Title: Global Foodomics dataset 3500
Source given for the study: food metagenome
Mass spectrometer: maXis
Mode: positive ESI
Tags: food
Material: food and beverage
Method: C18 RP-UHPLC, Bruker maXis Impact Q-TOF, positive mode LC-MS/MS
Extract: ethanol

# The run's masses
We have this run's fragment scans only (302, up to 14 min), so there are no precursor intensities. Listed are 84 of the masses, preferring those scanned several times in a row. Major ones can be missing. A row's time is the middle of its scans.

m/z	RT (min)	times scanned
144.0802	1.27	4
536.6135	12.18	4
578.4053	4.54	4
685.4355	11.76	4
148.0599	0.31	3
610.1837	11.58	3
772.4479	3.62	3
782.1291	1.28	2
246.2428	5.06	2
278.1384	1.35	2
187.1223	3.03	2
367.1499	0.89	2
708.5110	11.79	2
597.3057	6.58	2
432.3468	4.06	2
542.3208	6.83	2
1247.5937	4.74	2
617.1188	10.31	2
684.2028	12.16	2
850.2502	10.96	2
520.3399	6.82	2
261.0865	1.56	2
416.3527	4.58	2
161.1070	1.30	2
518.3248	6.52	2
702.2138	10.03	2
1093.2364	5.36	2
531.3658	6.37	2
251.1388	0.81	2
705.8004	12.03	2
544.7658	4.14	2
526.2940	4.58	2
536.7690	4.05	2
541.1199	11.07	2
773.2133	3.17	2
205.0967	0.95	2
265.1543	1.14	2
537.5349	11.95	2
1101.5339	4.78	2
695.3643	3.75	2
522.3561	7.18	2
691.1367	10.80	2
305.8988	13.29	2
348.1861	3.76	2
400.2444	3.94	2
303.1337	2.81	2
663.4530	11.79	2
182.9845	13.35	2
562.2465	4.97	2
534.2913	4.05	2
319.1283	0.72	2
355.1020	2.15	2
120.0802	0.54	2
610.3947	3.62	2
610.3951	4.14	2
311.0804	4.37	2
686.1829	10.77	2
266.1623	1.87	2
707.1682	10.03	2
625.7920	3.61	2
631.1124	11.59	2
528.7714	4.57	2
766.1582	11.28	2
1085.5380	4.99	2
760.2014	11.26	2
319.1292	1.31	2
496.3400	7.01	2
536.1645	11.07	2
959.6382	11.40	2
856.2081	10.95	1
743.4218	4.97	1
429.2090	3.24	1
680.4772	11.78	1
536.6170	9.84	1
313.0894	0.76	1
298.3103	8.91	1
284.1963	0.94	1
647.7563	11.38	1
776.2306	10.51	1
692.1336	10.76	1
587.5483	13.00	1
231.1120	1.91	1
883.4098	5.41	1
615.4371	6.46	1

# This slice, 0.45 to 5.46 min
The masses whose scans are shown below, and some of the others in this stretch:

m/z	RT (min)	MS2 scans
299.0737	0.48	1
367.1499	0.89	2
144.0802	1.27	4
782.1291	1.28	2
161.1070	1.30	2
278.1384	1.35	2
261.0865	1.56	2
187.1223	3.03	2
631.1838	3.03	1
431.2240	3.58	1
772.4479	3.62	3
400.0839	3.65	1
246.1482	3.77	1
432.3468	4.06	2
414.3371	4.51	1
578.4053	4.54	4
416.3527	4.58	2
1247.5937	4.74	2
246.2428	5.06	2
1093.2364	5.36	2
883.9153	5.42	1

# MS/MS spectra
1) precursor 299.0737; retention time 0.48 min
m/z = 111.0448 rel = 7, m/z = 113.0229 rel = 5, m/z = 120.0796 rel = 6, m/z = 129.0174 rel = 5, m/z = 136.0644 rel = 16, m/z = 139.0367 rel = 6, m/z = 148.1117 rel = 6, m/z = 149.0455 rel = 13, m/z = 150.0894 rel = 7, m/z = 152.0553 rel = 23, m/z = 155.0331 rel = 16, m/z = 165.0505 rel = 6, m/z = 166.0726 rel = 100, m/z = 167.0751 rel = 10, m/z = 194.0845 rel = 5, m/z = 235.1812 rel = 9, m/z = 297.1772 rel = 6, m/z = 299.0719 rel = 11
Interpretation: Tentative composition C11H16NaO8+. A better scan would help confirm this. Some main peaks are unassigned, so the spectrum may be mixed.

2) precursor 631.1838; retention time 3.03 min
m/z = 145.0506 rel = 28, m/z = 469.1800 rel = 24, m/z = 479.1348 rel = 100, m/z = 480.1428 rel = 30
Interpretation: Tentative composition C25H36NaO17+. Estimated probability 0.51.
Peak assignments: 145.0506 C6H9O4+

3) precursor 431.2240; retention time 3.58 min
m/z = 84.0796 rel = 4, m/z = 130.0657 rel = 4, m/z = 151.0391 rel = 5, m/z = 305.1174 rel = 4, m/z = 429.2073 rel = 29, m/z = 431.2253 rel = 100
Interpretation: By mass alone: 130.0657 C9H8N+, 84.0796 C5H10N+.

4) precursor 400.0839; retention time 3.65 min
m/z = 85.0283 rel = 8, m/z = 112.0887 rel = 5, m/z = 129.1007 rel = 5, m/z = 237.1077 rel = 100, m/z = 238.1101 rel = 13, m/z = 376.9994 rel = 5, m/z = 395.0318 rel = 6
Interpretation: Ranked ion formulas (unconfirmed): C12H22N3O8S2+ 0.15. By mass alone: 85.0283 C4H5O2+.

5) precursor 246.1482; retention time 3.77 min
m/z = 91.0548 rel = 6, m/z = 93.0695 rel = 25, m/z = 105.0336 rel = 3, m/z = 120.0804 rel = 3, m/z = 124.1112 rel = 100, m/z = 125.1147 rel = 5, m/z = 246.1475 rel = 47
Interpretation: Tentatively 3beta-Benzoyloxytropane, CN1C2CCC1CC(OC(=O)c1ccccc1)C2 (C15H19NO2, [M+H]+). Estimated probability 0.65. Likely class: Benzene and substituted derivatives.
Peak assignments: 91.0548 C7H7+ | 93.0695 C7H9+ | 124.1112 C8H14N+ | 246.1475 C15H20NO2+ precursor
Possible structures for C15H19NO2 [M+H]+ (probability): 3beta-Benzoyloxytropane, CN1C2CCC1CC(OC(=O)c1ccccc1)C2, p=65% | something else, p=35%

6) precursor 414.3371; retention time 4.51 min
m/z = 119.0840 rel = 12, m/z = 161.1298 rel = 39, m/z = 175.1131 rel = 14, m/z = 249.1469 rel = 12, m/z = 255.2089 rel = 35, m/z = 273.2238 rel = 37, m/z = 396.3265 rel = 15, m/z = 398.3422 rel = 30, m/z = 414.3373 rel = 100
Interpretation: The ion is C27H44NO2+. A better scan would help confirm this.

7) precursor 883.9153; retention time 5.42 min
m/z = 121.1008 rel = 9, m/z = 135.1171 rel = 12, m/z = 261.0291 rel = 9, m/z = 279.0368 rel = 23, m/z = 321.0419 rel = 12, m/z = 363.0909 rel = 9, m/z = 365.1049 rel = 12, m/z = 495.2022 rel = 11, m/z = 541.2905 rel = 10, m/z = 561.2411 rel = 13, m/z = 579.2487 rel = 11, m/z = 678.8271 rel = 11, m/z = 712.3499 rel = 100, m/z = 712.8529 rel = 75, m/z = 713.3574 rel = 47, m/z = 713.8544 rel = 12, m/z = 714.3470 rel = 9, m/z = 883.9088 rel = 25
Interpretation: By mass alone: 135.1171 C10H15+, 121.1008 C9H13+.

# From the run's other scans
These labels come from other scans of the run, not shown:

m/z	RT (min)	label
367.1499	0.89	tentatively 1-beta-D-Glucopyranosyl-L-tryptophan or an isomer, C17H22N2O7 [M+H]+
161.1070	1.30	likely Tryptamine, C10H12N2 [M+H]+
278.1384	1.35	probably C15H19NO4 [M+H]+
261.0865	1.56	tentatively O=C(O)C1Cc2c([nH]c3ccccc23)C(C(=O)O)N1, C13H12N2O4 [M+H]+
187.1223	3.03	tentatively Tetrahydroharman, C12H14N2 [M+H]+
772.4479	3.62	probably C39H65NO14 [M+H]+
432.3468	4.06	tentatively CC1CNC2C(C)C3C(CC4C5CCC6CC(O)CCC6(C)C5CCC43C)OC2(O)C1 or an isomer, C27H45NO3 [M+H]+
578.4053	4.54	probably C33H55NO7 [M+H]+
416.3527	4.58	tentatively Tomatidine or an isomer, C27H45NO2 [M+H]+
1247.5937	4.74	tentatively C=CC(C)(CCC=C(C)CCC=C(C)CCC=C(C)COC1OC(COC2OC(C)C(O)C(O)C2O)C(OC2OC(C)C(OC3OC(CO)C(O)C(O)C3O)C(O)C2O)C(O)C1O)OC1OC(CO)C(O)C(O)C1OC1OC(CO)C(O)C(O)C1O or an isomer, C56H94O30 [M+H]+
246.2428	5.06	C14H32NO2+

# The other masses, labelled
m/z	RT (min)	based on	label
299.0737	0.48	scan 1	tentatively C11H16NaO8+ (the spectrum may be mixed)
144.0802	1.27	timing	probably [M+H-NH3]+ of the molecule that gives 161.1070 (likely Tryptamine)
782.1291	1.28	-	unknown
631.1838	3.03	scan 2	tentatively C25H36NaO17+
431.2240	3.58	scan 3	unknown
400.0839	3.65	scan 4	unknown
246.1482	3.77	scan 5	tentatively 3beta-Benzoyloxytropane, C15H19NO2 [M+H]+
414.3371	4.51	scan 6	probably C27H44NO2+
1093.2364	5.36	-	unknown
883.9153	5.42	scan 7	unknown

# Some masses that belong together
- At 1.30 min, 2 masses probably come from one molecule, likely Tryptamine (C10H12N2): 161.1070 [M+H]+ and 144.0802 [M+H-NH3]+.